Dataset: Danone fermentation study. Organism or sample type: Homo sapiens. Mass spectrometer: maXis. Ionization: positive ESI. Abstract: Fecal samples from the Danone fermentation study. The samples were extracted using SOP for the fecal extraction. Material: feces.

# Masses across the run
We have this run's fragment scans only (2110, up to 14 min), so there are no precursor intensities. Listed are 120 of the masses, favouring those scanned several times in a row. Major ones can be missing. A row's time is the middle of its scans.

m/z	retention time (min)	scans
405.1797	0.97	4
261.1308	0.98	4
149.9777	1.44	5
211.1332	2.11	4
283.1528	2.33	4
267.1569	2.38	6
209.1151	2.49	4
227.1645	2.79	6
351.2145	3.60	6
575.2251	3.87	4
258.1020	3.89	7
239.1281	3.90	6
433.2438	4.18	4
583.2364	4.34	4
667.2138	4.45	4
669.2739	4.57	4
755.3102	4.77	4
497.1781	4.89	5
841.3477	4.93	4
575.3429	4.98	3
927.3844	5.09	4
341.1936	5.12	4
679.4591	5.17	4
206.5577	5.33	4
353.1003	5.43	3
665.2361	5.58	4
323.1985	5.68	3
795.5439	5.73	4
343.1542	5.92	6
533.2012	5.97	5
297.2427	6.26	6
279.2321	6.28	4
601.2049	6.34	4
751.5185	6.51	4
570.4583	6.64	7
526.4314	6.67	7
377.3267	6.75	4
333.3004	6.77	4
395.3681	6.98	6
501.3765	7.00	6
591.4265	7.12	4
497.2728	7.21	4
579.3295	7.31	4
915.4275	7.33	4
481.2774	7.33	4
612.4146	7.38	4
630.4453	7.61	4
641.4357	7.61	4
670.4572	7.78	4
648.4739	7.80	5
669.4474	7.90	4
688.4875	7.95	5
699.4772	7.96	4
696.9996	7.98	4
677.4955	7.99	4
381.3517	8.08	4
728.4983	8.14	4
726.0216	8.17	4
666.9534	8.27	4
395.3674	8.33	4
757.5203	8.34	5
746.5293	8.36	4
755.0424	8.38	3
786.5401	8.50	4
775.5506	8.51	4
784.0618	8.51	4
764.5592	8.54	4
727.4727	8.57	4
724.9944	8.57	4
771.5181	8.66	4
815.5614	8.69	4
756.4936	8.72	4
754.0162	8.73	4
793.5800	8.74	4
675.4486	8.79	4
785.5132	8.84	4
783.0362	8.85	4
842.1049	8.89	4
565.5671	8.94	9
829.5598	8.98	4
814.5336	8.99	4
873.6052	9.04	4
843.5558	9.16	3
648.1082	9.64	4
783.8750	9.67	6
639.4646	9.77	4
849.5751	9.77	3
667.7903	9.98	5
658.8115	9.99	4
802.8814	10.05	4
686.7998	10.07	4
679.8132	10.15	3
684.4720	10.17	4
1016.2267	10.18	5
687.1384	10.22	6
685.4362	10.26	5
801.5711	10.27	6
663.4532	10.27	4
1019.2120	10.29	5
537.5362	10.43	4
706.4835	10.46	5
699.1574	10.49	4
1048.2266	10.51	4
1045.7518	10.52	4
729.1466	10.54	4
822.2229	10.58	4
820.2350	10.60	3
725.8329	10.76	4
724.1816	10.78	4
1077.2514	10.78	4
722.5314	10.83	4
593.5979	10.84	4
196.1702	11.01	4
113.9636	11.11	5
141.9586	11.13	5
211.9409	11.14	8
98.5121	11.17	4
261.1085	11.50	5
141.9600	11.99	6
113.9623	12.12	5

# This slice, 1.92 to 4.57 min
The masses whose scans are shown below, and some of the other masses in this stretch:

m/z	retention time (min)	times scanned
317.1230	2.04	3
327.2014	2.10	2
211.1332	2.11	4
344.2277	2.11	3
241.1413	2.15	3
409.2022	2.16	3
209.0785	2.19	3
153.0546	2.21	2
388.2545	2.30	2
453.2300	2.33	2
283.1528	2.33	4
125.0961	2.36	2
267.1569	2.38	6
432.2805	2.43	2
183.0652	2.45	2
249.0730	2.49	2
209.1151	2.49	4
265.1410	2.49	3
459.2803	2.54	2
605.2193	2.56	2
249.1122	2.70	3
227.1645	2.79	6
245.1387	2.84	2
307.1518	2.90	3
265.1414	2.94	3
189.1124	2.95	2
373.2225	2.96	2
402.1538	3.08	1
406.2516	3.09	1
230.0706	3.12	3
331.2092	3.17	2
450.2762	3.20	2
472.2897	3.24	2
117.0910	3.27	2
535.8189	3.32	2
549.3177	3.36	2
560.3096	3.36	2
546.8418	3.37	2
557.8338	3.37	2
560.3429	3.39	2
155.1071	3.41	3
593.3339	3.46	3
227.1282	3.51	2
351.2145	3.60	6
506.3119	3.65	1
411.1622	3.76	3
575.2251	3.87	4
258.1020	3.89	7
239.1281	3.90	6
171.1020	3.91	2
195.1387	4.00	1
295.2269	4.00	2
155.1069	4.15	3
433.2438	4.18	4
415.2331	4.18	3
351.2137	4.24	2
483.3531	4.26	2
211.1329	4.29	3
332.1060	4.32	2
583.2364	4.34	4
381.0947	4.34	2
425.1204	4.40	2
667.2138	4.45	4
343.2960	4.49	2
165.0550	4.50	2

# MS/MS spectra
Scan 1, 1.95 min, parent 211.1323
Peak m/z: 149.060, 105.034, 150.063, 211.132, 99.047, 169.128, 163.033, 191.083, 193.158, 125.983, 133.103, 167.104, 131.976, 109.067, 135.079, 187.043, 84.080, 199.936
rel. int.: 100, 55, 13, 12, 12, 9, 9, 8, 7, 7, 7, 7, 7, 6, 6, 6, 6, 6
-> C12H19O3+; most likely C12H18O3 as [M+H]+. No structure assigned. A better scan would help confirm this. Estimated probability 0.78.
Peak assignments: 105.034 C7H5O+; 135.079 C9H11O+ (loss of C3H8O2); 149.060 C9H9O2+; 211.132 C12H19O3+ precursor
Possible structures for C12H18O3 [M+H]+ (probability): 0.10 CC(=O)C=CC1C2(C)CC(O)CC1(C)O2; 0.90 none of these

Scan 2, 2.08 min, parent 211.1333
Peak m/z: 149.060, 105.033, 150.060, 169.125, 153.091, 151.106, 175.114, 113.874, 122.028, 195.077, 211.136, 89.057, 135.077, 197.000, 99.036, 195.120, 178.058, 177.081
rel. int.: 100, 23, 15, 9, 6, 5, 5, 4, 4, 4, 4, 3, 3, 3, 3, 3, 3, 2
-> C12H19O3+; most likely C12H18O3 as [M+H]+. No structure assigned. A better scan would help confirm this. Estimated probability 0.78.
Peak assignments: 105.033 C7H5O+; 149.060 C9H9O2+; 153.091 C9H13O2+ (loss of C3H6O)
Possible structures for C12H18O3 [M+H]+ (probability): 0.10 CC(=O)C=CC1C2(C)CC(O)CC1(C)O2; 0.90 none of these

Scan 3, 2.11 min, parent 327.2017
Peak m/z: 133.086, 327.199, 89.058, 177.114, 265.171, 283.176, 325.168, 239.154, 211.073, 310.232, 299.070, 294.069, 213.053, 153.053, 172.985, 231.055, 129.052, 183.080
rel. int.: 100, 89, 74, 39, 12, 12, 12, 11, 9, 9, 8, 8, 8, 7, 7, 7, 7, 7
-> Best structure, with high confidence: heptaethylene glycol, OCCOCCOCCOCCOCCOCCOCCO (C14H30O8, [M+H]+).

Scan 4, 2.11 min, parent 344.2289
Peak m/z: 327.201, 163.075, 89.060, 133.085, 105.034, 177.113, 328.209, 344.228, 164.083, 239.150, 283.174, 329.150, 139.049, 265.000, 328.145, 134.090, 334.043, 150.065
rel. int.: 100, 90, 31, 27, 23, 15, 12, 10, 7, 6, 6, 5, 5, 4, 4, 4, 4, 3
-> Comes out with scan 3, and the two masses fit one molecule, C14H30O8, as [M+H]+ there and [M+NH4]+ here. Likely heptaethylene glycol, OCCOCCOCCOCCOCCOCCOCCO (C14H30O8, [M+NH4]+). Estimated probability 0.84. Class: Organooxygen compounds.
Peak assignments: 89.060 C4H9O2+ from *CCOCCO; 105.034 C7H5O+; 133.085 C6H13O3+ from *CCOCCOCCO; 163.075 C10H11O2+; 283.174 C12H27O7+ from *OCCOCCOCCOCCOCCOCCO; 327.201 C14H31O8+ (loss of NH3); 344.228 C14H34NO8+ precursor
Possible structures for C14H30O8 [M+NH4]+ (probability): 0.84 heptaethylene glycol, OCCOCCOCCOCCOCCOCCOCCO; 0.16 none of these

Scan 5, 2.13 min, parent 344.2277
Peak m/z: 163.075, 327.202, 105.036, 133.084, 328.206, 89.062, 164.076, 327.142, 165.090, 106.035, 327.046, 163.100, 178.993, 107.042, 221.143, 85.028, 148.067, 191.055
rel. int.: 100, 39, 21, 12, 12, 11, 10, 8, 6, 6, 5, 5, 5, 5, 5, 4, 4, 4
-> Appears at about the same time as scan 3, and together they fit one molecule, C14H30O8, as [M+H]+ there and [M+NH4]+ here. Tentatively heptaethylene glycol, OCCOCCOCCOCCOCCOCCOCCO (C14H30O8, [M+NH4]+). A better scan would help confirm this. Estimated probability 0.52.
Peak assignments: 85.028 C4H5O2+; 163.075 C10H11O2+; 165.090 C10H13O2+; 327.202 C14H31O8+ (loss of NH3)
Possible structures for C14H30O8 [M+NH4]+ (probability): 0.52 heptaethylene glycol, OCCOCCOCCOCCOCCOCCOCCO; 0.48 none of these

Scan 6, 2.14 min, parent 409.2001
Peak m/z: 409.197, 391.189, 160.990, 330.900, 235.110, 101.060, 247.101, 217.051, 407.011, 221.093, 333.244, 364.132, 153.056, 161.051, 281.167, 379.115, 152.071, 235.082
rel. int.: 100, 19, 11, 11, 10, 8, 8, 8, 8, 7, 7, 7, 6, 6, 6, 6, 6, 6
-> Ion formula probably C23H30NaO5+. A better scan would help confirm this.

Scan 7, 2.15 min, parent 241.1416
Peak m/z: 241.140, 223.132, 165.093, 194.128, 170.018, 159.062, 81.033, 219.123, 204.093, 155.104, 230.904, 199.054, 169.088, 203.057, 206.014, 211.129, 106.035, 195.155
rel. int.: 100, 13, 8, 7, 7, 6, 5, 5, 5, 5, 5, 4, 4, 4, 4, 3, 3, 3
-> Ion formula probably C11H22NaO4+. A better scan would help confirm this.

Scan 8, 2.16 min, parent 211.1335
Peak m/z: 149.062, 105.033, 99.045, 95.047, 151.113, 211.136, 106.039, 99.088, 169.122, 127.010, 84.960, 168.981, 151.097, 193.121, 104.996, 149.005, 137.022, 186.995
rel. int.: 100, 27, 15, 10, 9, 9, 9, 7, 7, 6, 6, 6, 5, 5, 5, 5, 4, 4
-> Composition C12H19O3+; not identified further. A better scan would help confirm this. Much of the strong signal is not assigned to this ion.

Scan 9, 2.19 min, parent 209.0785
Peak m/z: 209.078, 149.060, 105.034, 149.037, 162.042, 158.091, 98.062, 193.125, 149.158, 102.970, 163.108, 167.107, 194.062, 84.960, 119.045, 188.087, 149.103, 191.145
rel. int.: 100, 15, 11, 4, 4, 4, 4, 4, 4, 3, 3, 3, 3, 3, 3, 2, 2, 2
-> Ion formula probably C9H14NaO4+. A better scan would help confirm this.

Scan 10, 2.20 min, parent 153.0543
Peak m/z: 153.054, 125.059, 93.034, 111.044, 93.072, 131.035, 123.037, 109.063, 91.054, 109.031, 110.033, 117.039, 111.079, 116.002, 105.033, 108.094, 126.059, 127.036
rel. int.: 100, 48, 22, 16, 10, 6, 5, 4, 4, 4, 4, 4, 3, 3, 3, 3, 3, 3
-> C8H9O3+; most likely C8H8O3 as [M+H]+. No structure assigned. A better scan would help confirm this. Estimated probability 0.84.
Peak assignments: 91.054 C7H7+ (loss of CH2O3); 93.034 C6H5O+ (loss of C2H4O2); 105.033 C7H5O+ (loss of CH4O2); 111.044 C6H7O2+ (loss of C2H2O); 125.059 C7H9O2+ (loss of CO); 153.054 C8H9O3+ precursor
Possible structures for C8H8O3 [M+H]+ (probability): 0.24 Vanillin, COc1cc(C=O)ccc1O; 0.05 3-Methylsalicylic acid, Cc1cccc(C(=O)O)c1O; 0.71 none of these

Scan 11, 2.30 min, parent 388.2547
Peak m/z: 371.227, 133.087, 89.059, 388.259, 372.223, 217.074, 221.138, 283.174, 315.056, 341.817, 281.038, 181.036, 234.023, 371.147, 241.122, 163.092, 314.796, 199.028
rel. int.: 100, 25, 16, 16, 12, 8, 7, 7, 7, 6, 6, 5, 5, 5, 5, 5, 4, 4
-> Likely Octaethylene glycol, OCCOCCOCCOCCOCCOCCOCCOCCO (C16H34O9, [M+NH4]+). A better scan would help confirm this. Estimated probability 0.78.
Peak assignments: 89.059 C4H9O2+ from *CCOCCO; 283.174 C12H27O7+ from *OCCOCCOCCOCCOCCOCCO; 371.227 C16H35O9+ (loss of NH3); 372.223 C15H34NO9+ (loss of CH4)
Possible structures for C16H34O9 [M+NH4]+ (probability): 0.78 Octaethylene glycol, OCCOCCOCCOCCOCCOCCOCCOCCO; 0.22 none of these

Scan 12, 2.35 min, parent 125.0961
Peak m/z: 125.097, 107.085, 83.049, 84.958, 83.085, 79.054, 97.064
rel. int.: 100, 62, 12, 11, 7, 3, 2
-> Composition C8H13O+; not identified further. Estimated probability 1.00. Class: Organooxygen compounds.
Peak assignments: 79.054 C6H7+ (loss of C2H6O); 83.049 C5H7O+ (loss of C3H6); 83.085 C6H11+ (loss of C2H2O); 97.064 C6H9O+ (loss of C2H4); 107.085 C8H11+ (loss of H2O); 125.097 C8H13O+ precursor

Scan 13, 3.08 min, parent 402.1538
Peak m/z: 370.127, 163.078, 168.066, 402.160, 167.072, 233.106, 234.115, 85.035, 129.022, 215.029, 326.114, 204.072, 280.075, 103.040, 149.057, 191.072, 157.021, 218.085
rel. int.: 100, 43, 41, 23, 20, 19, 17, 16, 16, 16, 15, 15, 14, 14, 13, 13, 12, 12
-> Precursor loses CH4O to 370.127.

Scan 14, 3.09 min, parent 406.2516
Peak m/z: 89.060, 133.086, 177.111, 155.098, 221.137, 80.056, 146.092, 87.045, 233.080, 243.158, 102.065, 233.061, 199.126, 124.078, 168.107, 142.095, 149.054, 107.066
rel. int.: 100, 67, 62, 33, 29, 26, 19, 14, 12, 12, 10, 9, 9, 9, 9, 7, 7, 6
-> Small ions: 133.086 C6H13O3+, 102.065 C3H8N3O+, 89.060 C4H9O2+.

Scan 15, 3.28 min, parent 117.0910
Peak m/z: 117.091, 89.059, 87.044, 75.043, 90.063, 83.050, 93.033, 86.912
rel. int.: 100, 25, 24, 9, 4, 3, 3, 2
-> C6H13O2+; most likely C6H12O2 as [M+H]+. No structure assigned. Estimated probability 0.97.
Peak assignments: 83.050 C5H7O+; 87.044 C4H7O2+ (loss of C2H6); 89.059 C4H9O2+ (loss of C2H4); 117.091 C6H13O2+ precursor
Possible structures for C6H12O2 [M+H]+ (probability): 0.37 hexanoate, CCCCCC(=O)O; 0.07 4-Methylvaleric acid, CC(C)CCC(=O)O; 0.04 2-Methylvaleric Acid, CCCC(C)C(=O)O; 0.03 2,2-dimethylbutyric acid, CCC(C)(C)C(=O)O; 0.03 2-ethylbutyric acid, CCC(CC)C(=O)O; 0.46 none of these

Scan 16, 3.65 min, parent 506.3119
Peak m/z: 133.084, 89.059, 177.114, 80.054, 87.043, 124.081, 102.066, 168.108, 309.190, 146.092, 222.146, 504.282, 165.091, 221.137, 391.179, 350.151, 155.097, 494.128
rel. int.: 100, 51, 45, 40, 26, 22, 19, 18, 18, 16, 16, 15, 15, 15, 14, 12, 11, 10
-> Small ions: 165.091 C10H13O2+, 146.092 C5H12N3O2+, 89.059 C4H9O2+, 87.043 C4H7O2+.

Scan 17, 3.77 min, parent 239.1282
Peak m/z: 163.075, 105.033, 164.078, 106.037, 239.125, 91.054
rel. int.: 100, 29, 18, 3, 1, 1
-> C13H19O4+; most likely C13H18O4 as [M+H]+. No structure assigned. Estimated probability 1.00.
Peak assignments: 105.033 C7H5O+ (loss of C6H14O3); 163.075 C10H11O2+ (loss of C3H8O2); 239.125 C13H19O4+ precursor

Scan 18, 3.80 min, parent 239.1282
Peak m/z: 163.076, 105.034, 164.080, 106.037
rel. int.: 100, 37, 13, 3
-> C13H19O4+; most likely C13H18O4 as [M+H]+. No structure assigned. Estimated probability 1.00.
Peak assignments: 105.034 C7H5O+ (loss of C6H14O3); 163.076 C10H11O2+ (loss of C3H8O2)

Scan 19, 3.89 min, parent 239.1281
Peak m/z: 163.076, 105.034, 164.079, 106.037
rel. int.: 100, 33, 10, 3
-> C13H19O4+; most likely C13H18O4 as [M+H]+. No structure assigned. Estimated probability 1.00.
Peak assignments: 105.034 C7H5O+ (loss of C6H14O3); 163.076 C10H11O2+ (loss of C3H8O2)

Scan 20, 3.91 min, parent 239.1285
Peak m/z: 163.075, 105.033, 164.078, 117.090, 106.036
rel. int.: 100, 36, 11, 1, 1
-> C13H19O4+; most likely C13H18O4 as [M+H]+. No structure assigned. Estimated probability 1.00. Class: Benzene and substituted derivatives.
Peak assignments: 105.033 C7H5O+ (loss of C6H14O3); 163.075 C10H11O2+ (loss of C3H8O2)

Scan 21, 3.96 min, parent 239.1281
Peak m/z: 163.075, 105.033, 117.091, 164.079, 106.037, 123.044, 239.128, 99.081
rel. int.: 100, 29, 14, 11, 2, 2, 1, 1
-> C13H19O4+; most likely C13H18O4 as [M+H]+. No structure assigned. Estimated probability 1.00.
Peak assignments: 105.033 C7H5O+ (loss of C6H14O3); 117.091 C6H13O2+ (loss of C7H6O2); 163.075 C10H11O2+ (loss of C3H8O2); 239.128 C13H19O4+ precursor

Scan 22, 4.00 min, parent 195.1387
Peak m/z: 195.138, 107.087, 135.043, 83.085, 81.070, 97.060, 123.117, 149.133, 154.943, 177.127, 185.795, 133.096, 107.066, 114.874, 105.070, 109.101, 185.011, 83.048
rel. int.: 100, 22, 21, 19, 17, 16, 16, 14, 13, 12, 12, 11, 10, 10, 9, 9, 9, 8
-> Ion formula probably C12H19O2+.

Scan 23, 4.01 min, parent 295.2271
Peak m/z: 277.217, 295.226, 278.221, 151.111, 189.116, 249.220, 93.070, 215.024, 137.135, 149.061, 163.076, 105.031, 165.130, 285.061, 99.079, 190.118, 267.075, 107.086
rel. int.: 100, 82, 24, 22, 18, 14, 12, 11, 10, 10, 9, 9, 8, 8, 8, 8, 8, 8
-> Composition C18H31O3+; not identified further. Estimated probability 1.00.
Peak assignments: 93.070 C7H9+; 99.079 C6H11O+ (loss of C12H20O2); 107.086 C8H11+ (loss of C10H20O3); 151.111 C10H15O+ (loss of C8H16O2); 249.220 C17H29O+ (loss of CH2O2); 277.217 C18H29O2+ (loss of H2O); 295.226 C18H31O3+ precursor

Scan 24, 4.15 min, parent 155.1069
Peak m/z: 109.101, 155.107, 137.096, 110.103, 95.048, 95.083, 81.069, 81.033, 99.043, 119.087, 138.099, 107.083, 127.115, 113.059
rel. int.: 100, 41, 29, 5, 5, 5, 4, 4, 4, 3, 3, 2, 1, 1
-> C9H15O2+; most likely C9H14O2 as [M+H]+. No structure assigned. Estimated probability 0.98.
Peak assignments: 95.048 C6H7O+ (loss of C3H8O); 109.101 C8H13+ (loss of CH2O2); 137.096 C9H13O+ (loss of H2O); 155.107 C9H15O2+ precursor
Possible structures for C9H14O2 [M+H]+ (probability): 0.43 2-nonen-4-olide, CCCCCC1C=CC(=O)O1; 0.05 2-butan-2-yl-2,3-dihydropyran-6-one, CCC(C)C1CC=CC(=O)O1; 0.03 2-butyl-3-methyl-2H-furan-5-one, CCCCC1OC(=O)C=C1C; 0.49 none of these

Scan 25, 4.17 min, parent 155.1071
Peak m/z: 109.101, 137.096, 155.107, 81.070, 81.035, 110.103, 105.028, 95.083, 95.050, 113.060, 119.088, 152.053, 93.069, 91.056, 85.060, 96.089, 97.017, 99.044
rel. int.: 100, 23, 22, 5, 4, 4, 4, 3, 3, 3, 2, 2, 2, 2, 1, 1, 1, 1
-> C9H15O2+; most likely C9H14O2 as [M+H]+. No structure assigned. Estimated probability 0.98.
Peak assignments: 81.070 C6H9+ (loss of C3H6O2); 109.101 C8H13+ (loss of CH2O2); 137.096 C9H13O+ (loss of H2O); 155.107 C9H15O2+ precursor
Possible structures for C9H14O2 [M+H]+ (probability): 0.43 2-nonen-4-olide, CCCCCC1C=CC(=O)O1; 0.05 2-butan-2-yl-2,3-dihydropyran-6-one, CCC(C)C1CC=CC(=O)O1; 0.03 2-butyl-3-methyl-2H-furan-5-one, CCCCC1OC(=O)C=C1C; 0.49 none of these

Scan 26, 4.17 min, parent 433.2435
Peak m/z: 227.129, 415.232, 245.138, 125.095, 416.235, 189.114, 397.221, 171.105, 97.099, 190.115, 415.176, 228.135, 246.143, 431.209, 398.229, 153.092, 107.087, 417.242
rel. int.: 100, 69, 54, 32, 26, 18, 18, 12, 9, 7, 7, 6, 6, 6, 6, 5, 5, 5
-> Ion formula probably C21H37O9+.
Peak assignments: 125.095 C8H13O+; 227.129 C12H19O4+; 245.138 C12H21O5+ (loss of C9H16O4); 397.221 C21H33O7+ (loss of 2 H2O); 415.232 C21H35O8+ (loss of H2O)

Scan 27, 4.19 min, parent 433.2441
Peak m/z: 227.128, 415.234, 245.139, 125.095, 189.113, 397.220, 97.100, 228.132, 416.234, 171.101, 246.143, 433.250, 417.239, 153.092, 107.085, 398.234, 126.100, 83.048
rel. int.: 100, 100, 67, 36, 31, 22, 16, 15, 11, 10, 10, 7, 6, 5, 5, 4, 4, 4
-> Ion formula probably C21H37O9+.
Peak assignments: 97.100 C7H13+; 107.085 C8H11+; 125.095 C8H13O+; 171.101 C9H15O3+; 189.113 C9H17O4+; 227.128 C12H19O4+; 245.139 C12H21O5+ (loss of C9H16O4); 397.220 C21H33O7+ (loss of 2 H2O); 415.234 C21H35O8+ (loss of H2O)

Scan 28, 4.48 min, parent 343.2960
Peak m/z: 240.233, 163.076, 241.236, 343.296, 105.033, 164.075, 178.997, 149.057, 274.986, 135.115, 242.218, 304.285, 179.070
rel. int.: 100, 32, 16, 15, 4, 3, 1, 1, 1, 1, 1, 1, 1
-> Composition C19H39N2O3+; not identified further. Estimated probability 1.00.
Peak assignments: 163.076 C10H11O2+; 240.233 C15H30NO+ (loss of C4H9NO2); 343.296 C19H39N2O3+ precursor

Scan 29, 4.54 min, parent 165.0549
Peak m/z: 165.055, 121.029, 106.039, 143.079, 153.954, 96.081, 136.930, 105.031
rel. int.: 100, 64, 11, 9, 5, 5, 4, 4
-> Composition C9H9O3+; not identified further. Estimated probability 1.00.
Peak assignments: 121.029 C7H5O2+ (loss of C2H4O); 165.055 C9H9O3+ precursor

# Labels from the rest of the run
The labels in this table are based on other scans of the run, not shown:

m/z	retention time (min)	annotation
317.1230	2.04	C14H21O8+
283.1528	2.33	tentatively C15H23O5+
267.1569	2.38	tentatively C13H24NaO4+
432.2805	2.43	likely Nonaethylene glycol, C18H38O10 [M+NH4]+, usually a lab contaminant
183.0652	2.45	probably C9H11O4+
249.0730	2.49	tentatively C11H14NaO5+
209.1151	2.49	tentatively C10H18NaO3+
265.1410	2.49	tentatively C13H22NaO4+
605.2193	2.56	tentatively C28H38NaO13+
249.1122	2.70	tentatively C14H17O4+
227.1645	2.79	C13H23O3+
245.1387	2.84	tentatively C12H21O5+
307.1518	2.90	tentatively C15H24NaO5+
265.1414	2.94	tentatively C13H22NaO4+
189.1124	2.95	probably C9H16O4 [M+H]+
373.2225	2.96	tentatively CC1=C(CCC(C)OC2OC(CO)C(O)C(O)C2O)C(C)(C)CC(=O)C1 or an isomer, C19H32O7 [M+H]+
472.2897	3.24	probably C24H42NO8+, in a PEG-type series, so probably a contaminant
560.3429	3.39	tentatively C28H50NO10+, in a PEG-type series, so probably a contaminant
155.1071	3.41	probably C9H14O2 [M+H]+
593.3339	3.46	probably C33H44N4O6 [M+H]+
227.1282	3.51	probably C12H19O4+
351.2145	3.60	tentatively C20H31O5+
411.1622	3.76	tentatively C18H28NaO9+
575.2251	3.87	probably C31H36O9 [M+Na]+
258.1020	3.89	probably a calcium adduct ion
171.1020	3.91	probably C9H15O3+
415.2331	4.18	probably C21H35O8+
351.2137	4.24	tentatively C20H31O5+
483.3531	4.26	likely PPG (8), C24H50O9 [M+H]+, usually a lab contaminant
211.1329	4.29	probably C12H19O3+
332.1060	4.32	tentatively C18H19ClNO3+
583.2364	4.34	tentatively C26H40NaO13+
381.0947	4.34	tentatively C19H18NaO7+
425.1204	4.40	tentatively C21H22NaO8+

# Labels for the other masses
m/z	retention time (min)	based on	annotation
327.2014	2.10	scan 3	likely heptaethylene glycol, C14H30O8 [M+H]+, usually a lab contaminant
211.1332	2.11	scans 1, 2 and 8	probably C12H18O3 [M+H]+
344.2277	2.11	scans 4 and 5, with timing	probably [M+NH4]+ of the molecule that gives 327.2014 (likely heptaethylene glycol), usually a lab contaminant
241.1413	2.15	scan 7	tentatively C11H22NaO4+
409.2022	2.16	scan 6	tentatively C23H30NaO5+
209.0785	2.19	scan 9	tentatively C9H14NaO4+
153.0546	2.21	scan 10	probably C8H8O3 [M+H]+
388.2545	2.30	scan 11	likely Octaethylene glycol, C16H34O9 [M+NH4]+, usually a lab contaminant
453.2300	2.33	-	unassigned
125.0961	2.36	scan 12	C8H13O+
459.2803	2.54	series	likely a PEG-type polymer or detergent, in a series with steps of C2H4O
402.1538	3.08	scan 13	unassigned
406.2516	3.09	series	likely a PEG-type polymer or detergent, in a series with steps of C2H4O
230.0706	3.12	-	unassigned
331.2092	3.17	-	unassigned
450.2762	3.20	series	likely a PEG-type polymer or detergent, in a series with steps of C2H4O
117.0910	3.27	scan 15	probably C6H12O2 [M+H]+
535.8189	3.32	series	likely a PEG-type polymer or detergent, in a series with steps of C2H4O
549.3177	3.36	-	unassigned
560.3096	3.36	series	likely a PEG-type polymer or detergent, in a series with steps of C2H4O
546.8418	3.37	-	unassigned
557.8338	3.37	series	likely a PEG-type polymer or detergent, in a series with steps of C2H4O
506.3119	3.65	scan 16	unassigned
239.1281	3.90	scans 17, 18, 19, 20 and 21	probably C13H18O4 [M+H]+
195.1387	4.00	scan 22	tentatively C12H19O2+
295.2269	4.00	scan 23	C18H31O3+
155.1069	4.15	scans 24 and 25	probably C9H14O2 [M+H]+
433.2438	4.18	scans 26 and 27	tentatively C21H37O9+
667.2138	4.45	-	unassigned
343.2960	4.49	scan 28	C19H39N2O3+
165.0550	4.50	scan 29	C9H9O3+

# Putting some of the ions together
- At 2.10 min, 2 masses probably come from one molecule, likely heptaethylene glycol (C14H30O8), usually a lab contaminant: 327.2014 [M+H]+ and 344.2277 [M+NH4]+.